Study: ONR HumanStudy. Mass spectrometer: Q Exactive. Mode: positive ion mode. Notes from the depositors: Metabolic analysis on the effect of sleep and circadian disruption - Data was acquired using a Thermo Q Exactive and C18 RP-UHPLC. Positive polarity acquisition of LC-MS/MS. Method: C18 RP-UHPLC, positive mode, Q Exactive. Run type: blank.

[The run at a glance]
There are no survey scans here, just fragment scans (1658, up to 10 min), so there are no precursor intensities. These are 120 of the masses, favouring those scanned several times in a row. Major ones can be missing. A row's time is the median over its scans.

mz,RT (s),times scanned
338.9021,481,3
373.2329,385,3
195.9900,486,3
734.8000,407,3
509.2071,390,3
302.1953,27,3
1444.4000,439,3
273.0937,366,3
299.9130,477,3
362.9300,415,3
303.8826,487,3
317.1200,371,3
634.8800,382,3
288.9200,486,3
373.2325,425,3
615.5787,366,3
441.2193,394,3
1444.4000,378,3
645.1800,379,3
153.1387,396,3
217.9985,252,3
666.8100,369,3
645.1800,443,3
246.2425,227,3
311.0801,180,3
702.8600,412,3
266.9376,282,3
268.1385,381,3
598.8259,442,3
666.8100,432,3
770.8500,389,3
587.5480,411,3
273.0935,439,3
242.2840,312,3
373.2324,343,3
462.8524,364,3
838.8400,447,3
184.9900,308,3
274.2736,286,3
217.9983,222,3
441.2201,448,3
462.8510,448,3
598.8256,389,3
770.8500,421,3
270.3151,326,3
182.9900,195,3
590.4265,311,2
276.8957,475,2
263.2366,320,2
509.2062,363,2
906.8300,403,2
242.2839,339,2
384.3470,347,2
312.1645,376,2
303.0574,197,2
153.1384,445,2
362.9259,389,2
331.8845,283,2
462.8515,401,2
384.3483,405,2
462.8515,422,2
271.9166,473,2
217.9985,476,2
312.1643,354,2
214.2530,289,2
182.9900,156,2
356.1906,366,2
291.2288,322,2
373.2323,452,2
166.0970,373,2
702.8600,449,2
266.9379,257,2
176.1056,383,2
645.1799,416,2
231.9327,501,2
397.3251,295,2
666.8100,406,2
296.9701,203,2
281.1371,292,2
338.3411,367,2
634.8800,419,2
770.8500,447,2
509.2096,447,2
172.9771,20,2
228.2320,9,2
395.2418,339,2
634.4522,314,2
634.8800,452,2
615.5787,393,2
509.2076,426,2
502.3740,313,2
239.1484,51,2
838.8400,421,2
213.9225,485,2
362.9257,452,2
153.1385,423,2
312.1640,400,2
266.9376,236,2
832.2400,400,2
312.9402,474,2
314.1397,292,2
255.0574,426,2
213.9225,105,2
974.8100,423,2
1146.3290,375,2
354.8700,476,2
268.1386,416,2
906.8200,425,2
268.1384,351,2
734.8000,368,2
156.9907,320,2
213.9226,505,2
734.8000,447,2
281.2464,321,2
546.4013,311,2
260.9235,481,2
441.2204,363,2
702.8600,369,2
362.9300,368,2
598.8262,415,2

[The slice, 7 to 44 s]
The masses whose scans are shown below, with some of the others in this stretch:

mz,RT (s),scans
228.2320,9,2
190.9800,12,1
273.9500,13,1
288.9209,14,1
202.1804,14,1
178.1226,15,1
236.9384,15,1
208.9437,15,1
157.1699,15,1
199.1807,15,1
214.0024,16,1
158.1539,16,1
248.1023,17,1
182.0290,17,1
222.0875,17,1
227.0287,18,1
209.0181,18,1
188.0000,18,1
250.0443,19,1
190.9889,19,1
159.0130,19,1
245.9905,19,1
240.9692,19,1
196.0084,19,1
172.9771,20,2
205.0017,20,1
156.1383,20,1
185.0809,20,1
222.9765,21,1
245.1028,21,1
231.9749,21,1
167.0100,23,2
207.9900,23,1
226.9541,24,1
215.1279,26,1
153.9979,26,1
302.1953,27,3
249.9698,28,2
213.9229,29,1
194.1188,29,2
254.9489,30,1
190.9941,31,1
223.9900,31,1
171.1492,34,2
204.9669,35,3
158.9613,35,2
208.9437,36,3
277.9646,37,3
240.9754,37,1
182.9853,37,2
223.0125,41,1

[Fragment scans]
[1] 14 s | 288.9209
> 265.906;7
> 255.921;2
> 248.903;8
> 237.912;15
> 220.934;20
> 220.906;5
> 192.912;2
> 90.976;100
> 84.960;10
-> Likely inorganic or metal-containing ion.

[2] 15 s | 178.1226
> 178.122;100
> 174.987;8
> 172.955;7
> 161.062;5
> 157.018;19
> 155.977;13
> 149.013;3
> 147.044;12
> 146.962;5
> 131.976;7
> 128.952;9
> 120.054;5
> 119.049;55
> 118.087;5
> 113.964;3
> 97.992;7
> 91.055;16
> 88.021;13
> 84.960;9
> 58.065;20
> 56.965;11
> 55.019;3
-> Ion C11H16NO+, likely [M+H]+ of C11H15NO; structure open.

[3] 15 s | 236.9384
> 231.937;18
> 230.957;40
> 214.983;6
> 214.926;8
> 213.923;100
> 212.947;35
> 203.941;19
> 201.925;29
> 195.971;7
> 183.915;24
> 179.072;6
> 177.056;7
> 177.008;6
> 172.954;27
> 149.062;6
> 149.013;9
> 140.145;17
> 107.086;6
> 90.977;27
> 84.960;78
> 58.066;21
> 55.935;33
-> Likely inorganic or metal-containing ion.

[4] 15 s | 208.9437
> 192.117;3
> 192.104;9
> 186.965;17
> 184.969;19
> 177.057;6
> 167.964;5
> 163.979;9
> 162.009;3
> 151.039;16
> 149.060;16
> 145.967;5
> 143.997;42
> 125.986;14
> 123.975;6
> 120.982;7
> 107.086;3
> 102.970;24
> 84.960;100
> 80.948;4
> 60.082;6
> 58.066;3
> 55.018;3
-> Likely inorganic or metal-containing ion.

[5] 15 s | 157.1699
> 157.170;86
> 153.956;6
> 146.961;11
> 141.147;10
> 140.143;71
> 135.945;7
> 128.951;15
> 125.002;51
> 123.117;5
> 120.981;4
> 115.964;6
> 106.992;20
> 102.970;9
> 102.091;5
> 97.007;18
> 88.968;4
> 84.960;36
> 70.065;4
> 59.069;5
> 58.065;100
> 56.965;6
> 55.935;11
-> [M+H]+ of C9H20N2; best candidate, uncertain: 4-Amino-2,2,6,6-tetramethylpyridine, CC1(C)CC(N)CC(C)(C)N1.
Peaks:
- 58.065 C3H8N+
- 70.065 C4H8N+
- 140.143 C9H18N+
- 157.170 precursor
Structure candidates for C9H20N2 [M+H]+, most likely first:
- 0.65 4-Amino-2,2,6,6-tetramethylpyridine, CC1(C)CC(N)CC(C)(C)N1
- 0.35 none of these

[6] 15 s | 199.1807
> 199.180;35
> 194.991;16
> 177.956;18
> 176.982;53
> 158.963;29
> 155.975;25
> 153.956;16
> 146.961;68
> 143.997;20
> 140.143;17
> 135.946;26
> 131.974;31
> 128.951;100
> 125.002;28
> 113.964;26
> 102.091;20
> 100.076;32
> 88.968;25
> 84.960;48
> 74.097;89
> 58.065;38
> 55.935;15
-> Best ion formula, uncertain: C11H23N2O+. This scan alone may not settle the call. Some main peaks are unassigned, so the spectrum may be mixed.

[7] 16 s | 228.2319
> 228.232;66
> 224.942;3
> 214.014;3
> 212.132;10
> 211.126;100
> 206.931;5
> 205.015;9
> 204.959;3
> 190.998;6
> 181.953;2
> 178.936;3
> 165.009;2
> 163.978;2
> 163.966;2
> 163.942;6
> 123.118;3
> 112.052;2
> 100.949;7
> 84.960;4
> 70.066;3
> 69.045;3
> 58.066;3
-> Best ion formula, uncertain: C14H30NO+. This scan alone may not settle the call. Some main peaks are unassigned, so the spectrum may be mixed.

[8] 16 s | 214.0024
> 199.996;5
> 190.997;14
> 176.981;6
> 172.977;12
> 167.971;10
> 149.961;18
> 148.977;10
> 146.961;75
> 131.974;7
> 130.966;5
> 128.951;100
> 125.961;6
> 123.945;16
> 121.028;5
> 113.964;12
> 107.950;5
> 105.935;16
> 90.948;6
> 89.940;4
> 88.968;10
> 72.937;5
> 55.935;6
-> Likely inorganic or metal-containing ion.

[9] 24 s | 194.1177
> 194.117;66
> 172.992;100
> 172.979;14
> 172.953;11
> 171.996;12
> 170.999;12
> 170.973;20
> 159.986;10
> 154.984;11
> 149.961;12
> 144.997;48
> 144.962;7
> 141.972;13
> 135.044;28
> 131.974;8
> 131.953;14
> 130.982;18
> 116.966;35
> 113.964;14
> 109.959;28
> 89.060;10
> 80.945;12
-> Best ion formula, uncertain: C11H16NO2+. This scan alone may not settle the call. Some main peaks are unassigned, so the spectrum may be mixed.

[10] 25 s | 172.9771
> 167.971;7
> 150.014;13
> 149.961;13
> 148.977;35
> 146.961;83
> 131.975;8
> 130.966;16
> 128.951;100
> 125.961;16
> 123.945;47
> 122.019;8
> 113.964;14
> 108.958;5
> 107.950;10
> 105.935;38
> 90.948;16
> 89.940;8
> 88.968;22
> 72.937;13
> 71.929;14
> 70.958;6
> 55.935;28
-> Likely inorganic or metal-containing ion.

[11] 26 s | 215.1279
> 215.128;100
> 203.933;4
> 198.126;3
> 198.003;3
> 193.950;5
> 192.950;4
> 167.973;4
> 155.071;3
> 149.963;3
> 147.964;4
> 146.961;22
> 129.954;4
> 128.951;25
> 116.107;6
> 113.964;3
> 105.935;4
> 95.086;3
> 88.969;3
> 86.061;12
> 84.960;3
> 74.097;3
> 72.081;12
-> Best ion formula, uncertain: C11H19O4+. Another ion of the same compound would help confirm this.

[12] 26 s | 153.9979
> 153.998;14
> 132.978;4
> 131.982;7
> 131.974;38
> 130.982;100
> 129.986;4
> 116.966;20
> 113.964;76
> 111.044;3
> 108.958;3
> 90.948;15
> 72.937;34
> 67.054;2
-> Likely inorganic or metal-containing ion.

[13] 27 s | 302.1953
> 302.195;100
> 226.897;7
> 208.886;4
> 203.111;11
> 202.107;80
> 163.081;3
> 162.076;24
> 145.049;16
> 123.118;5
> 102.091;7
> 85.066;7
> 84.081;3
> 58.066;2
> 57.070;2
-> Likely CC1(C)CC(O)CC(C)(C)N1CCOC(=O)CCC(=O)O (C15H27NO5, [M+H]+).
Peaks:
- 84.081 C5H10N+ tetrahydropyridinium (piperidine type)
- 85.066 C5H9O+
- 102.091 C5H12NO+
- 145.049 C6H9O4+ from *CCOC(=O)CCC(=O)O
- 162.076 C6H12NO4+
- 202.107 C9H16NO4+
- 302.195 precursor
Structure candidates for C15H27NO5 [M+H]+, most likely first:
- 0.72 CC1(C)CC(O)CC(C)(C)N1CCOC(=O)CCC(=O)O
- 0.28 none of these

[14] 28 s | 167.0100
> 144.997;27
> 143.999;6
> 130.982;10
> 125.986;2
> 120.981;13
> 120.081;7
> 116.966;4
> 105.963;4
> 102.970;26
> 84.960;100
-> Likely inorganic or metal-containing ion.

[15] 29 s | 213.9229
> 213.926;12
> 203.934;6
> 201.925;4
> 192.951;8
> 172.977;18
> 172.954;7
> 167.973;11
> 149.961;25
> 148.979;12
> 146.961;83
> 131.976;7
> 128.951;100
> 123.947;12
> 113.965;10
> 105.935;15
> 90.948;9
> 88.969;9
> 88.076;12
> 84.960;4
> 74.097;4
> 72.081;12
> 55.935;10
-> Likely inorganic or metal-containing ion.

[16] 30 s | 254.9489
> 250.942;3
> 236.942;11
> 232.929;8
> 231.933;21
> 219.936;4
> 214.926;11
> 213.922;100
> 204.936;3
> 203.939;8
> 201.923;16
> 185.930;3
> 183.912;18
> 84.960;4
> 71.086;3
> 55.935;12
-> Likely inorganic or metal-containing ion.

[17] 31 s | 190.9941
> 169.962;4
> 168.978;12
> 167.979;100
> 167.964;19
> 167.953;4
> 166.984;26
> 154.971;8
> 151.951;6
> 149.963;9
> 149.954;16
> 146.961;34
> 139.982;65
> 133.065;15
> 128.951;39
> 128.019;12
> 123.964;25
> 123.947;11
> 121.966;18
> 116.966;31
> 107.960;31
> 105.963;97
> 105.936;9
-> Likely inorganic or metal-containing ion.

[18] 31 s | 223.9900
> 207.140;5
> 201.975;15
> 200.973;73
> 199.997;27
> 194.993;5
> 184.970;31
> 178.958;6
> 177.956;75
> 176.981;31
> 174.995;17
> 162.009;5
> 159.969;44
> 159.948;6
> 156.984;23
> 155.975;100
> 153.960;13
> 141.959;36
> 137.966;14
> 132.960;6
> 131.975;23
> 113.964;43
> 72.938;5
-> Likely inorganic or metal-containing ion.

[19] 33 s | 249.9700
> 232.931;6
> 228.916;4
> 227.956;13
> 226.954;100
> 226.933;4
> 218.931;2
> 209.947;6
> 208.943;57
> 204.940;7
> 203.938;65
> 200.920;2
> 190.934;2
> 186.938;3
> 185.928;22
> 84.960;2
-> Likely inorganic or metal-containing ion.

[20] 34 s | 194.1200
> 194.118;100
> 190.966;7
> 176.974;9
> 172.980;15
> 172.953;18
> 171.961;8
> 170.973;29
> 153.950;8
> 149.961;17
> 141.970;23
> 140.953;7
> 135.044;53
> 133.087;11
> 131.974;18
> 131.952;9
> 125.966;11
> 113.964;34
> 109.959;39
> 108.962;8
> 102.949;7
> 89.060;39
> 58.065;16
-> Ion C11H16NO2+, likely [M+H]+ of C11H15NO2; structure open.

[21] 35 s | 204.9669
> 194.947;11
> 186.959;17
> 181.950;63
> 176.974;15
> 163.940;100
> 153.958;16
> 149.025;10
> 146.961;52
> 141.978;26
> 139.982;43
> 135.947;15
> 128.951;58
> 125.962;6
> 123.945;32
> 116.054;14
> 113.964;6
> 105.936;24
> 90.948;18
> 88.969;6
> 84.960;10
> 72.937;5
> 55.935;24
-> Likely inorganic or metal-containing ion.

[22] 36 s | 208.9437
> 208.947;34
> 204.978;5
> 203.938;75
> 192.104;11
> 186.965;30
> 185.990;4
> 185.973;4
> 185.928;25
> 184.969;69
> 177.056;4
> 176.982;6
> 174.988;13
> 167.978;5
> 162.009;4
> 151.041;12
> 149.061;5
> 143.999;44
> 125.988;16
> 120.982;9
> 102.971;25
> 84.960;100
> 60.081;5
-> Likely inorganic or metal-containing ion.

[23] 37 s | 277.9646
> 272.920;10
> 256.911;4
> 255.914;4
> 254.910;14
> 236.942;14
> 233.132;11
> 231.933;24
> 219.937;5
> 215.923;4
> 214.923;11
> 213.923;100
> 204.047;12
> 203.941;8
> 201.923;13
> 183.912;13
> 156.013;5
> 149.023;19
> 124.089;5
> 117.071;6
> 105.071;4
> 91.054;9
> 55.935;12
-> Likely inorganic or metal-containing ion.

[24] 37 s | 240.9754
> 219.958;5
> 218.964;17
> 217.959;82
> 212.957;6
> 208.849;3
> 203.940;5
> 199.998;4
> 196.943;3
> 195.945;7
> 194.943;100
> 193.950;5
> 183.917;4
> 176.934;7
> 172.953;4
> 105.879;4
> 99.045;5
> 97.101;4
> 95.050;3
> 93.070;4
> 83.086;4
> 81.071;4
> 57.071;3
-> Likely inorganic or metal-containing ion.

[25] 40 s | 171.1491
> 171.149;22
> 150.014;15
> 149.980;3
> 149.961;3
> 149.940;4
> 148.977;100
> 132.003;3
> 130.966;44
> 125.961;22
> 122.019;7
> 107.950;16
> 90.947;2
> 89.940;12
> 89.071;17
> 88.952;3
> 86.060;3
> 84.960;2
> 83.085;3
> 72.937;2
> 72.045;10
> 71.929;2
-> Best ion formula, uncertain: C9H19N2O+. Some main peaks are unassigned, so the spectrum may be mixed.

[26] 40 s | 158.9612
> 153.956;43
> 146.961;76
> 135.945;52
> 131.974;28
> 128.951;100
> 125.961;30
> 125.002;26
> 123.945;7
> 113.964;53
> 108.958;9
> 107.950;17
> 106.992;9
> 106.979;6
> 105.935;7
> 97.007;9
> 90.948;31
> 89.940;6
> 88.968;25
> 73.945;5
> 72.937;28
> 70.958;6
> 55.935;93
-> Likely inorganic or metal-containing ion.

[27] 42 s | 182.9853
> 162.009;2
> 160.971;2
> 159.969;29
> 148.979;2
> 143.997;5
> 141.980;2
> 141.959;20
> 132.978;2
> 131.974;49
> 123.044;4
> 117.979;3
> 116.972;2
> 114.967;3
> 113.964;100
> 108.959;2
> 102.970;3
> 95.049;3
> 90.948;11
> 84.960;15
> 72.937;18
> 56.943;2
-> Likely inorganic or metal-containing ion.

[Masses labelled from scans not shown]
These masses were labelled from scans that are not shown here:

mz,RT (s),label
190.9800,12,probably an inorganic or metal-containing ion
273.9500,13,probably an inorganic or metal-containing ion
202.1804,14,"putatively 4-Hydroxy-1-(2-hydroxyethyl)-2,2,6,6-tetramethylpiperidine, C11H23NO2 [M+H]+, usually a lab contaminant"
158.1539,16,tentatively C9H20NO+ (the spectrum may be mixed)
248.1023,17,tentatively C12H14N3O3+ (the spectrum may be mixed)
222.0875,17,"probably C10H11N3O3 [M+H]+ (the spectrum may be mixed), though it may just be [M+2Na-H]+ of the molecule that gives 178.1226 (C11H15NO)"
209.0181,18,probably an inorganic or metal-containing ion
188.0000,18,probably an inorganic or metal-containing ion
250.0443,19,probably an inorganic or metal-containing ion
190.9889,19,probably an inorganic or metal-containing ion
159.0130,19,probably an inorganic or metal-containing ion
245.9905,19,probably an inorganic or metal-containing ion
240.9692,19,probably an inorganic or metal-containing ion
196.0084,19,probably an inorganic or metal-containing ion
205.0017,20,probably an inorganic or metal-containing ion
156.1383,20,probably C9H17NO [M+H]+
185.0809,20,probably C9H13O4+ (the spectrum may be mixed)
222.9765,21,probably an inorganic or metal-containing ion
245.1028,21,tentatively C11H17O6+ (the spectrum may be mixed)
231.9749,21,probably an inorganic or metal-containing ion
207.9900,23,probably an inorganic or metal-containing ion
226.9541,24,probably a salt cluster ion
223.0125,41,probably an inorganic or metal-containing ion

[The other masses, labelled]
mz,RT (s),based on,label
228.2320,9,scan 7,tentatively C14H30NO+ (the spectrum may be mixed)
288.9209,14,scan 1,probably an inorganic or metal-containing ion
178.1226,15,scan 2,probably C11H15NO [M+H]+
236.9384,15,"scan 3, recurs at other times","probably an inorganic or metal-containing ion (perhaps background, or a peak's tail)"
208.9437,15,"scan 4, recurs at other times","probably an inorganic or metal-containing ion (perhaps background, or a peak's tail)"
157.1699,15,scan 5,"tentatively 4-Amino-2,2,6,6-tetramethylpyridine, C9H20N2 [M+H]+, usually a lab contaminant"
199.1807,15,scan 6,tentatively C11H23N2O+ (the spectrum may be mixed)
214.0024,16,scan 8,probably an inorganic or metal-containing ion
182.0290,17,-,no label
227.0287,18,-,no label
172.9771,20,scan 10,probably an inorganic or metal-containing ion
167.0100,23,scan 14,probably an inorganic or metal-containing ion
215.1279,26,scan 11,tentatively C11H19O4+
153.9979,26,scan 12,probably an inorganic or metal-containing ion
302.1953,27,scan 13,"likely CC1(C)CC(O)CC(C)(C)N1CCOC(=O)CCC(=O)O, C15H27NO5 [M+H]+, usually a lab contaminant"
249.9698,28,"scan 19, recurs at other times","probably an inorganic or metal-containing ion (perhaps background, or a peak's tail)"
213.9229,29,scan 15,probably an inorganic or metal-containing ion
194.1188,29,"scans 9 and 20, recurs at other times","probably C11H15NO2 [M+H]+ (perhaps background, or a peak's tail)"
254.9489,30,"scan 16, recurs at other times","probably an inorganic or metal-containing ion (perhaps background, or a peak's tail)"
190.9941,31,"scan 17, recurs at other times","probably an inorganic or metal-containing ion (perhaps background, or a peak's tail)"
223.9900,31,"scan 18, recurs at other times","probably an inorganic or metal-containing ion (perhaps background, or a peak's tail)"
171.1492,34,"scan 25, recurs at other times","tentatively C9H19N2O+ (the spectrum may be mixed) (perhaps background, or a peak's tail)"
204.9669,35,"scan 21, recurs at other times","probably an inorganic or metal-containing ion (perhaps background, or a peak's tail)"
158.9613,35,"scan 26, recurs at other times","probably an inorganic or metal-containing ion (perhaps background, or a peak's tail)"
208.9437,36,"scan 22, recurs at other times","probably an inorganic or metal-containing ion (perhaps background, or a peak's tail)"
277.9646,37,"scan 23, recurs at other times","probably an inorganic or metal-containing ion (perhaps background, or a peak's tail)"
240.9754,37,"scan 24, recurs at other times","probably an inorganic or metal-containing ion (perhaps background, or a peak's tail)"
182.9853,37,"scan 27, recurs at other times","probably an inorganic or metal-containing ion (perhaps background, or a peak's tail)"